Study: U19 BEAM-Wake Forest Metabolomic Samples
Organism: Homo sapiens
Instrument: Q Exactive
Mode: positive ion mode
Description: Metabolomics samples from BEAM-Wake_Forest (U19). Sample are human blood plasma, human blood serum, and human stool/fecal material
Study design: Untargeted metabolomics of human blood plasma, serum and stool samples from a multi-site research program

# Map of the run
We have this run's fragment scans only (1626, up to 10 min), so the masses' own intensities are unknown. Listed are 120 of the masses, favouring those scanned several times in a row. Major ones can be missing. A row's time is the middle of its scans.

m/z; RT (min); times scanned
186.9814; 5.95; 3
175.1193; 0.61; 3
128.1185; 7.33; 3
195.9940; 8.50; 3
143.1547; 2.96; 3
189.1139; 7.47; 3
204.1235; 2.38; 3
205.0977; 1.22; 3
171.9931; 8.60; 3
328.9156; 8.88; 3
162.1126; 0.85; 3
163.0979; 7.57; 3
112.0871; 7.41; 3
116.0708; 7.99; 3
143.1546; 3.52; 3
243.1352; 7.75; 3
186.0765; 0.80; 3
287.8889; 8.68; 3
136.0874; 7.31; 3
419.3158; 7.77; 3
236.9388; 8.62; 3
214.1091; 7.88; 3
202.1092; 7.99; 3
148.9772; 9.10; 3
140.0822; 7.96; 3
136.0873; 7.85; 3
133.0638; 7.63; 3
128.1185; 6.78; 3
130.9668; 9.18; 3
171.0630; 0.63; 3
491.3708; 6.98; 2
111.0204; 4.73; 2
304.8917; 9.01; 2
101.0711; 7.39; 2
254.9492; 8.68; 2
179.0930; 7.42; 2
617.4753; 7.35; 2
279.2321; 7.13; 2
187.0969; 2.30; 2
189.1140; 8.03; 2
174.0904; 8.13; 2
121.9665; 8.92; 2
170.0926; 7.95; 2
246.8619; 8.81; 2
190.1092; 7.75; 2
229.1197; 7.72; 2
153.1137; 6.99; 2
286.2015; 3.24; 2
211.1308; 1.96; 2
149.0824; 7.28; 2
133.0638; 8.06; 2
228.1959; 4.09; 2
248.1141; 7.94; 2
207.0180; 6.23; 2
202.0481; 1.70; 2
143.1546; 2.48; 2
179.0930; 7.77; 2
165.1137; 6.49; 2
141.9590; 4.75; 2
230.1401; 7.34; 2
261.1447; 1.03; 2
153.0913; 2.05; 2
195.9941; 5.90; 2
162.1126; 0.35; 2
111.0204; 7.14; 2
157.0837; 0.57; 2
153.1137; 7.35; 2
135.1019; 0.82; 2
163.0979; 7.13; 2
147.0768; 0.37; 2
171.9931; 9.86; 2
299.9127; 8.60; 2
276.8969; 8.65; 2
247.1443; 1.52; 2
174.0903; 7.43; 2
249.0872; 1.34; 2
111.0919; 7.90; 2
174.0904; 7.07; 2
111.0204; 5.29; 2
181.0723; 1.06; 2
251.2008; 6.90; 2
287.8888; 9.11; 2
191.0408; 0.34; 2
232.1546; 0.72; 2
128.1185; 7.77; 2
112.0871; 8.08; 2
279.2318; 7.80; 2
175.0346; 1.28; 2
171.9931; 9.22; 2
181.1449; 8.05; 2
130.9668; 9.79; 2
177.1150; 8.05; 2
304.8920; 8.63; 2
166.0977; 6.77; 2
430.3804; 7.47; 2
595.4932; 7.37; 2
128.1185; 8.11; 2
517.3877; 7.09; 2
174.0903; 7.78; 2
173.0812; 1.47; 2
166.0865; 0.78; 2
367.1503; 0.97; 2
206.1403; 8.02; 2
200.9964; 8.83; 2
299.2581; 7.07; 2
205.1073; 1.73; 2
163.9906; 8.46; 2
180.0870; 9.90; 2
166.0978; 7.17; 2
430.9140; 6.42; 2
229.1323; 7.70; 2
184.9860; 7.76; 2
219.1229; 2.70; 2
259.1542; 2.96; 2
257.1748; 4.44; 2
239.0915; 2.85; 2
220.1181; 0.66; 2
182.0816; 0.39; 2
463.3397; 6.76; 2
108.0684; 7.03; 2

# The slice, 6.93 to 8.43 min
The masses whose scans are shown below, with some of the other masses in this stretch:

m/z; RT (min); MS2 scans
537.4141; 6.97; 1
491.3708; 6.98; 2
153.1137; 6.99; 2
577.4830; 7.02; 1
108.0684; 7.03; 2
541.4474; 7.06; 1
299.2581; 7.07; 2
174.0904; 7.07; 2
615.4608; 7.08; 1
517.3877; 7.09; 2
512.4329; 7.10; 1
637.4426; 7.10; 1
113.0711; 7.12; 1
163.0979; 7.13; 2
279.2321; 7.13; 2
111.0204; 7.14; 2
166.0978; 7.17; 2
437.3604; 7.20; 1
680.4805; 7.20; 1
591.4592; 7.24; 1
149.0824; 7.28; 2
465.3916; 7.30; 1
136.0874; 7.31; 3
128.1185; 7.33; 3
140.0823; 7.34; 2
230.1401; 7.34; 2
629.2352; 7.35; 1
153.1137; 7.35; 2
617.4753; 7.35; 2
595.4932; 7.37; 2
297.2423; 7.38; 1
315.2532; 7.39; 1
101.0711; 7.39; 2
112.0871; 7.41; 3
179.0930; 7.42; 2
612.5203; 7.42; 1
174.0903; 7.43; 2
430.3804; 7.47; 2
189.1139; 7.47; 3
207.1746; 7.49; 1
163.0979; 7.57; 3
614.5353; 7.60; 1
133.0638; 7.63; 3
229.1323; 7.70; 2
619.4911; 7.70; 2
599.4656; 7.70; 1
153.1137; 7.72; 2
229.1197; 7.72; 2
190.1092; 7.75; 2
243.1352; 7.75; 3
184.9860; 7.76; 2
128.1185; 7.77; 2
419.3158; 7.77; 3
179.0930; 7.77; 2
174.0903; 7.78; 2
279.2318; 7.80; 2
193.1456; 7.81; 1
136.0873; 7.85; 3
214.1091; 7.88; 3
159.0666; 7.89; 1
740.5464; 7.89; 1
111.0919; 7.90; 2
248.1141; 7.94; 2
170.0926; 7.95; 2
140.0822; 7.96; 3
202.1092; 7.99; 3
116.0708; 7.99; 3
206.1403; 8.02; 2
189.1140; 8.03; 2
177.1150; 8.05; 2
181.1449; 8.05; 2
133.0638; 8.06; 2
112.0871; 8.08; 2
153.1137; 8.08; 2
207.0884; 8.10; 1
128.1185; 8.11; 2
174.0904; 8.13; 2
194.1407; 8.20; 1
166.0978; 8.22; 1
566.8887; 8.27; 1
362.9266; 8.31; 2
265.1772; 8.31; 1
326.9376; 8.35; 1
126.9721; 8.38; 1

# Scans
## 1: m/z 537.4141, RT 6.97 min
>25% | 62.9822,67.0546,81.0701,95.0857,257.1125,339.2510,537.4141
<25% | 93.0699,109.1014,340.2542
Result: Small ions: 109.1014 C8H13+, 95.0857 C7H11+, 93.0699 C7H9+, 81.0701 C6H9+, 67.0546 C5H7+.

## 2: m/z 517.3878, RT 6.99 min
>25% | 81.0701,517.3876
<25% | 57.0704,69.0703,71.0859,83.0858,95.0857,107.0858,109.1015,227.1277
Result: Best ion formula, uncertain: C32H53O5+. A better scan would help confirm this. Estimated probability 0.90.
Peak assignments: 57.0704: C4H9+; 69.0703: C5H9+; 71.0859: C5H11+; 81.0701: C6H9+; 83.0858: C6H11+; 95.0857: C7H11+; 107.0858: C8H11+; 109.1015: C8H13+; 227.1277: C12H19O4+; 517.3876: C32H53O5+ precursor

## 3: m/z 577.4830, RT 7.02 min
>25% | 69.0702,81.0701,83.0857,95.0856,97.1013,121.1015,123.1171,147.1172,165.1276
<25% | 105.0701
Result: Best ion formula, uncertain: C36H65O5+. The call may need more than this one scan. Estimated probability 0.65.
Peak assignments: 69.0702: C5H9+; 81.0701: C6H9+; 83.0857: C6H11+; 95.0856: C7H11+; 97.1013: C7H13+; 105.0701: C8H9+; 121.1015: C9H13+; 123.1171: C9H15+; 147.1172: C11H15+; 165.1276: C11H17O+

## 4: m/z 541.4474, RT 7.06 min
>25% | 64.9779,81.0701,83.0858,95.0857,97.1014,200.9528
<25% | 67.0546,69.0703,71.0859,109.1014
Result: Best ion formula, uncertain: C32H61O6+. Another ion of the same compound would help confirm this. Estimated probability 0.59.
Peak assignments: 67.0546: C5H7+; 69.0703: C5H9+; 71.0859: C5H11+; 81.0701: C6H9+; 83.0858: C6H11+; 95.0857: C7H11+; 97.1014: C7H13+; 109.1014: C8H13+

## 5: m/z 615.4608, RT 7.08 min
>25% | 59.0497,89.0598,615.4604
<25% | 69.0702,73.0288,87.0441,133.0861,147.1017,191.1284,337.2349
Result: Best ion formula, uncertain: C36H64NaO6+. A better scan would help confirm this. Estimated probability 0.75.
Peak assignments: 59.0497: C3H7O+; 69.0702: C5H9+; 73.0288: C3H5O2+; 87.0441: C4H7O2+; 147.1017: C7H15O3+; 191.1284: C9H19O4+; 337.2349: C18H34NaO4+; 615.4604: C36H64NaO6+ precursor

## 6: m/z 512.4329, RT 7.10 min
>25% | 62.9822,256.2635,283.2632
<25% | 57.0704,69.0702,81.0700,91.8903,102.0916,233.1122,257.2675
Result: Ranked ion formulas (unconfirmed): C30H58NO5+, score 0.30. Small ions: 102.0916 C5H12NO+, 81.0700 C6H9+, 69.0702 C5H9+, 57.0704 C4H9+.

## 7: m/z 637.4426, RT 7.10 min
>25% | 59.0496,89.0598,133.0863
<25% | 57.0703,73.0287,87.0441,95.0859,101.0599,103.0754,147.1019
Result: Ranked ion formulas (unconfirmed): C35H61N2O8+, score 0.62. Assuming C35H61N2O8+: peaks explained: 147.1019 C7H15O3+, 103.0754 C5H11O2+, 101.0599 C5H9O2+, 95.0859 C7H11+, 87.0441 C4H7O2+, 73.0287 C3H5O2+, 59.0496 C3H7O+, 57.0703 C4H9+.

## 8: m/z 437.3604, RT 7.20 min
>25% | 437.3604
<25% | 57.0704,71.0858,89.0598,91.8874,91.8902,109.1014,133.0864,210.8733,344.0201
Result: Small ions: 133.0864 C6H13O3+, 109.1014 C8H13+, 89.0598 C4H9O2+, 71.0858 C5H11+, 57.0704 C4H9+.

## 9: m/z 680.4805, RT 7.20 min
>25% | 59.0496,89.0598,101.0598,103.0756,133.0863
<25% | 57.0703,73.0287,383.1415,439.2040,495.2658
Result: Best ion formula, uncertain: C42H67NO4P+. A better scan would help confirm this.

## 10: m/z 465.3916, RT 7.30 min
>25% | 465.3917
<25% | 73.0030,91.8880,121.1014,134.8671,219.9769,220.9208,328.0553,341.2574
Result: Ion formula C27H54NaO4+; adduct and structure open. Another ion of the same compound would help confirm this.

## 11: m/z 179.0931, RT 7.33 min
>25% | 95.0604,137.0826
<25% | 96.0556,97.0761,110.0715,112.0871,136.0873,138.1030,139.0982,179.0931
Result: C8H11N4O+; most likely C8H10N4O as [M+H]+. No structure assigned. Estimated probability 0.84.
Peak assignments: 95.0604: C5H7N2+ (C3H4N2O lost); 96.0556: C4H6N3+ (C4H5NO lost); 97.0761: C5H9N2+ (C3H2N2O lost); 110.0715: C5H8N3+ (C3H3NO lost); 112.0871: C5H10N3+ (C3HNO lost); 136.0873: C7H10N3+ (HNCO lost); 137.0826: C6H9N4+ (C2H2O lost); 179.0931: C8H11N4O+ precursor

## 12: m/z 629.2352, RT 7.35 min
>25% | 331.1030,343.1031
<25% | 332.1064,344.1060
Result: Ranked ion formulas (unconfirmed): C31H37N2O12+, score 0.18.

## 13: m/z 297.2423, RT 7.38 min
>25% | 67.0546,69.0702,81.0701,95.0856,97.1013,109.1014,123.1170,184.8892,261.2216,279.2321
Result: Tentatively the lipid FA 18:1;O2 (C18H34O4, [M+H-H2O]+). Estimated probability 0.54.
Peak assignments: 67.0546: C5H7+; 69.0702: C5H9+; 81.0701: C6H9+; 95.0856: C7H11+; 97.1013: C7H13+; 109.1014: C8H13+ (C10H20O3 lost); 123.1170: C9H15+ (C9H18O3 lost); 261.2216: C18H29O+ (2 H2O lost); 279.2321: C18H31O2+ (H2O lost)

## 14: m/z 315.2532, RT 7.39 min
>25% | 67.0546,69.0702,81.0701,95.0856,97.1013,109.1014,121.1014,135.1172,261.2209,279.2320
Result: Appears at about the same time as scan 13, and the two masses fit one molecule, C18H34O4, as [M+H-H2O]+ there and [M+H]+ here. Tentatively the lipid FA 18:1;O2 (C18H34O4, [M+H]+). Estimated probability 0.52.
Peak assignments: 67.0546: C5H7+; 69.0702: C5H9+; 81.0701: C6H9+; 95.0856: C7H11+; 97.1013: C7H13+; 109.1014: C8H13+; 121.1014: C9H13+; 135.1172: C10H15+; 261.2209: C18H29O+ (3 H2O lost); 279.2320: C18H31O2+ (2 H2O lost)

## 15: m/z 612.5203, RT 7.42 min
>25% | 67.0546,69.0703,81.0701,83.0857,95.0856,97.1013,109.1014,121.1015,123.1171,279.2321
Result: Likely the lipid FA 36:3;O4 (C36H66O6, [M+NH4]+). Estimated probability 0.82.
Peak assignments: 67.0546: C5H7+; 69.0703: C5H9+; 81.0701: C6H9+; 83.0857: C6H11+; 95.0856: C7H11+; 97.1013: C7H13+; 109.1014: C8H13+; 121.1015: C9H13+; 123.1171: C9H15+; 279.2321: C18H31O2+

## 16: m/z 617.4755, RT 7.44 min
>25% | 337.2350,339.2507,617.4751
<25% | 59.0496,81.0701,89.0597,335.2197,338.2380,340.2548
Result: Elutes with scan 15, and the two masses fit one molecule, C36H66O6, as [M+NH4]+ there and [M+Na]+ here. The ion is then C36H66NaO6+.
Peak assignments: 59.0496: C3H7O+; 81.0701: C6H9+; 335.2197: C18H32NaO4+; 337.2350: C18H34NaO4+; 339.2507: C18H36NaO4+; 617.4751: C36H66NaO6+ precursor

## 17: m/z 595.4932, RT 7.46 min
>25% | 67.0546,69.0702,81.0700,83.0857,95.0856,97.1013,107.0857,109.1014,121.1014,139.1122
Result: Comes out with scan 15, and together they fit one molecule, C36H66O6, as [M+NH4]+ there and [M+H]+ here. So this ion is probably C36H67O6+.
Peak assignments: 67.0546: C5H7+; 69.0702: C5H9+; 81.0700: C6H9+; 83.0857: C6H11+; 95.0856: C7H11+; 97.1013: C7H13+; 107.0857: C8H11+; 109.1014: C8H13+; 121.1014: C9H13+; 139.1122: C9H15O+

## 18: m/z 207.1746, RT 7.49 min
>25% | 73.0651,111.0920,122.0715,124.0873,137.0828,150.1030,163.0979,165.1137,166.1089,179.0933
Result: Small ions: 150.1030 C8H12N3+, 73.0651 C4H9O+.

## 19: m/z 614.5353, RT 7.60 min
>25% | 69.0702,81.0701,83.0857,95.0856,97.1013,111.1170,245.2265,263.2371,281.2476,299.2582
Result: Best ion formula, uncertain: C36H72NO6+. Estimated probability 0.62.
Peak assignments: 69.0702: C5H9+; 81.0701: C6H9+; 83.0857: C6H11+; 95.0856: C7H11+; 97.1013: C7H13+; 111.1170: C8H15+; 245.2265: C18H29+; 263.2371: C18H31O+; 281.2476: C18H33O2+; 299.2582: C18H35O3+

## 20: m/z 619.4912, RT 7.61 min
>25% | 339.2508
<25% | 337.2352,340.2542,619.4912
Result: Best ion formula, uncertain: C36H68NaO6+. Estimated probability 0.61.
Peak assignments: 337.2352: C18H34NaO4+; 339.2508: C18H36NaO4+; 619.4912: C36H68NaO6+ precursor

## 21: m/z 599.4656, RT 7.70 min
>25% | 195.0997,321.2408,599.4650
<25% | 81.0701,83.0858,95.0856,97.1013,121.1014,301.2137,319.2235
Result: Best ion formula, uncertain: C36H64NaO5+.
Peak assignments: 81.0701: C6H9+; 83.0858: C6H11+; 95.0856: C7H11+; 97.1013: C7H13+; 121.1014: C9H13+; 195.0997: C9H16NaO3+; 301.2137: C18H30NaO2+; 321.2408: C18H34NaO3+; 599.4650: C36H64NaO5+ precursor

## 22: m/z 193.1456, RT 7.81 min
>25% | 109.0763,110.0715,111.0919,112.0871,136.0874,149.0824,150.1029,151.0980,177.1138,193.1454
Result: Ranked ion formulas (unconfirmed): C10H17N4+, score 0.81. Assuming C10H17N4+: fragment formulas: 151.0980 C7H11N4+, 150.1029 C8H12N3+, 149.0824 C7H9N4+, 136.0874 C7H10N3+, 112.0871 C5H10N3+, 111.0919 C6H11N2+, 110.0715 C5H8N3+, 109.0763 C6H9N2+. Precursor loses C3H6 to 151.0980.

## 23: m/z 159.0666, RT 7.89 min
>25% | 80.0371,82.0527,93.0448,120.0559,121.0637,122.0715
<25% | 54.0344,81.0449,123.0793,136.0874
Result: Best ion formula, uncertain: C8H7N4+. Another ion of the same compound would help confirm this.

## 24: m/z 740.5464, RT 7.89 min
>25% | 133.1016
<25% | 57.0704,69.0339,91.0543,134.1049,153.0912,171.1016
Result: Best ion formula, uncertain: C45H74NO7+. Estimated probability 0.68.
Candidates for C45H70O7 [M+NH4]+, with the chance of each: CCCCCCCCCCCCCCCC(=O)OCC(O)C1OC(c2ccc(CCC)cc2)OC2C(CCC)OC(c3ccc(CCC)cc3)OC12 (in silico) (0.12); CCCCCCCCCCCCCCCC(=O)OC(CO)C1OC(c2ccc(CCC)cc2)OC2C(CCC)OC(c3ccc(CCC)cc3)OC12 (in silico) (0.03); something else (0.85)
Peak assignments: 57.0704: C4H9+; 69.0339: C4H5O+; 91.0543: C7H7+; 133.1016: C10H13+; 153.0912: C9H13O2+; 171.1016: C9H15O3+

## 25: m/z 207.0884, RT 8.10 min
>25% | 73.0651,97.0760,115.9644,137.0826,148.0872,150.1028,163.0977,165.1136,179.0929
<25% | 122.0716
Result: Best ion formula, uncertain: C9H11N4O2+. Estimated probability 0.54.
Peak assignments: 97.0760: C5H9N2+ (C4H2N2O2 lost); 122.0716: C6H8N3+ (C3H3NO2 lost); 137.0826: C6H9N4+ (C3H2O2 lost); 148.0872: C8H10N3+ (CHNO2 lost); 163.0977: C8H11N4+ (CO2 lost); 179.0929: C8H11N4O+ (CO lost)

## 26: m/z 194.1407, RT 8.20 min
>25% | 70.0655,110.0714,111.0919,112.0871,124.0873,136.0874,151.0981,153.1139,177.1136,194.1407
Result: Ion formula C9H16N5+; adduct and structure open. A better scan would help confirm this. Estimated probability 0.94.
Peak assignments: 70.0655: C4H8N+ (C5H8N4 lost); 110.0714: C5H8N3+ (C4H8N2 lost); 111.0919: C6H11N2+ (C3H5N3 lost); 112.0871: C5H10N3+ (C4H6N2 lost); 124.0873: C6H10N3+ (C3H6N2 lost); 136.0874: C7H10N3+ (C2H6N2 lost); 151.0981: C7H11N4+ (C2H5N lost); 153.1139: C7H13N4+ (C2H3N lost); 194.1407: C9H16N5+ precursor

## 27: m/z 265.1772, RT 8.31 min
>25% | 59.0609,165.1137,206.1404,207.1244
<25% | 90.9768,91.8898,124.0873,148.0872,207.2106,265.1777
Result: Ranked ion formulas (unconfirmed): C12H21N6O+, score 0.45. Small ions: 165.1137 C8H13N4+, 148.0872 C8H10N3+, 124.0873 C6H10N3+, 59.0609 C2H7N2+.

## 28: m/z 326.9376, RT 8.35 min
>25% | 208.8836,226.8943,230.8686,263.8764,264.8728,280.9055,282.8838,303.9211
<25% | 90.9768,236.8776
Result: Likely inorganic or metal-containing ion. Estimated probability 0.80.

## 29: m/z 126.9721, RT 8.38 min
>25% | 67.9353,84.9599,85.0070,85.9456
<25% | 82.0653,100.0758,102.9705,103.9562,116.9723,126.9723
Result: Likely inorganic or metal-containing ion. A better scan would help confirm this. Estimated probability 0.78.

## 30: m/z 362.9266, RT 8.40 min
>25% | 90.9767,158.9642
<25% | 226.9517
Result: Likely salt cluster ion. Estimated probability 0.80.

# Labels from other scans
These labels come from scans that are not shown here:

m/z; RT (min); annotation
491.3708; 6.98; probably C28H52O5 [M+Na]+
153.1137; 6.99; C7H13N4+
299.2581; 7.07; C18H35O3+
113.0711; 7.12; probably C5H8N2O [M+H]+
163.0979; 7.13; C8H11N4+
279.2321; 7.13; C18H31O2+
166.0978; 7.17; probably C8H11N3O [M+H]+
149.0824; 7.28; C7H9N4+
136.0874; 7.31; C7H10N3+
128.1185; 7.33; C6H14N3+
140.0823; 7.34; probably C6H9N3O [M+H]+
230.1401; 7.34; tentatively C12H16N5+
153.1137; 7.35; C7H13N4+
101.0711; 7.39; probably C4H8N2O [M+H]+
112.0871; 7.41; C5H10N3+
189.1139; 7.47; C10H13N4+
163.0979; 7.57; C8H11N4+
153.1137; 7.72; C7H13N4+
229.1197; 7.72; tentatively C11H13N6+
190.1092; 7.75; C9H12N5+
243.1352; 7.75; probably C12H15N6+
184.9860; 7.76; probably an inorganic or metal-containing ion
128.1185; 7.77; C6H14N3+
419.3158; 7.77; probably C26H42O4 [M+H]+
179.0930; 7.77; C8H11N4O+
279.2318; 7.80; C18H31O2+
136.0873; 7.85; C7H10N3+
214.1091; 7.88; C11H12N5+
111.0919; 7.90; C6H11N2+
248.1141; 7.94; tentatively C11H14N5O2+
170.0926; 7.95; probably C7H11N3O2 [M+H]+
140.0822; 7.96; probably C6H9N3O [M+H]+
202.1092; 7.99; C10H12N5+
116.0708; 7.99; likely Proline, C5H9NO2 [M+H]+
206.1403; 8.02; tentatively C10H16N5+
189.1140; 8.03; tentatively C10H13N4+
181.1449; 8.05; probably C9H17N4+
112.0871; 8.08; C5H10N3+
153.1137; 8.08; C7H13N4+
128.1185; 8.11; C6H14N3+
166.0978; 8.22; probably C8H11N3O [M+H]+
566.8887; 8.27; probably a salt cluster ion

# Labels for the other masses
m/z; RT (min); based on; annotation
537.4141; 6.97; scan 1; unlabelled
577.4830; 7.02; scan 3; tentatively C36H65O5+
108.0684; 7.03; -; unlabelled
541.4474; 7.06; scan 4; tentatively C32H61O6+
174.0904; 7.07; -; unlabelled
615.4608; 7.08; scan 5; tentatively C36H64NaO6+
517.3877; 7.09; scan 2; tentatively C32H53O5+
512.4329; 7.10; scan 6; unlabelled
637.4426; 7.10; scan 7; unlabelled
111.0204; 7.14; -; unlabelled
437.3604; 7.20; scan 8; unlabelled
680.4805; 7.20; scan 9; tentatively C42H67NO4P+
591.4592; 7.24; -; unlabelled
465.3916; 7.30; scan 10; probably C27H54NaO4+
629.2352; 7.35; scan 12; unlabelled
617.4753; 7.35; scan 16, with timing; probably [M+Na]+ of the molecule that gives 612.5203 (likely FA 36:3;O4)
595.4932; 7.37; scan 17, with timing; probably [M+H]+ of the molecule that gives 612.5203 (likely FA 36:3;O4)
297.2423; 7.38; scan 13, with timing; probably [M+H-H2O]+ of the molecule that gives 315.2532 (tentatively FA 18:1;O2)
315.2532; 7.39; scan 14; tentatively FA 18:1;O2, C18H34O4 [M+H]+
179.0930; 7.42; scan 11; probably C8H10N4O [M+H]+
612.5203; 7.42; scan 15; likely FA 36:3;O4, C36H66O6 [M+NH4]+
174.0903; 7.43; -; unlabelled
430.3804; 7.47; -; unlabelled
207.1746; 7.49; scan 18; unlabelled
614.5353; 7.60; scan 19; tentatively C36H72NO6+
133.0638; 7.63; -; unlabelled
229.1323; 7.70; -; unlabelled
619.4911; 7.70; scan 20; tentatively C36H68NaO6+
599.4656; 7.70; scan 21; tentatively C36H64NaO5+
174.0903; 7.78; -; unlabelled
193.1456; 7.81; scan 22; unlabelled
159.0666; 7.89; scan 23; tentatively C8H7N4+
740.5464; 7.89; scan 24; tentatively C45H74NO7+
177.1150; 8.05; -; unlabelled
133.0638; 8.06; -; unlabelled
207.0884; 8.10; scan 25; tentatively C9H11N4O2+
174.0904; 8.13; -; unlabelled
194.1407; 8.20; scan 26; probably C9H16N5+
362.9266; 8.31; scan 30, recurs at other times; probably a salt cluster ion (perhaps background, or a peak's tail)
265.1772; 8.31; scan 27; unlabelled
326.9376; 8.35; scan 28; probably an inorganic or metal-containing ion
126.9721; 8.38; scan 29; probably an inorganic or metal-containing ion

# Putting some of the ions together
- At 7.39 min, 2 masses probably come from one molecule, tentatively FA 18:1;O2 (C18H34O4): 315.2532 [M+H]+ and 297.2423 [M+H-H2O]+.
- At 7.42 min, 3 masses probably come from one molecule, likely FA 36:3;O4 (C36H66O6): 612.5203 [M+NH4]+, 595.4932 [M+H]+ and 617.4753 [M+Na]+.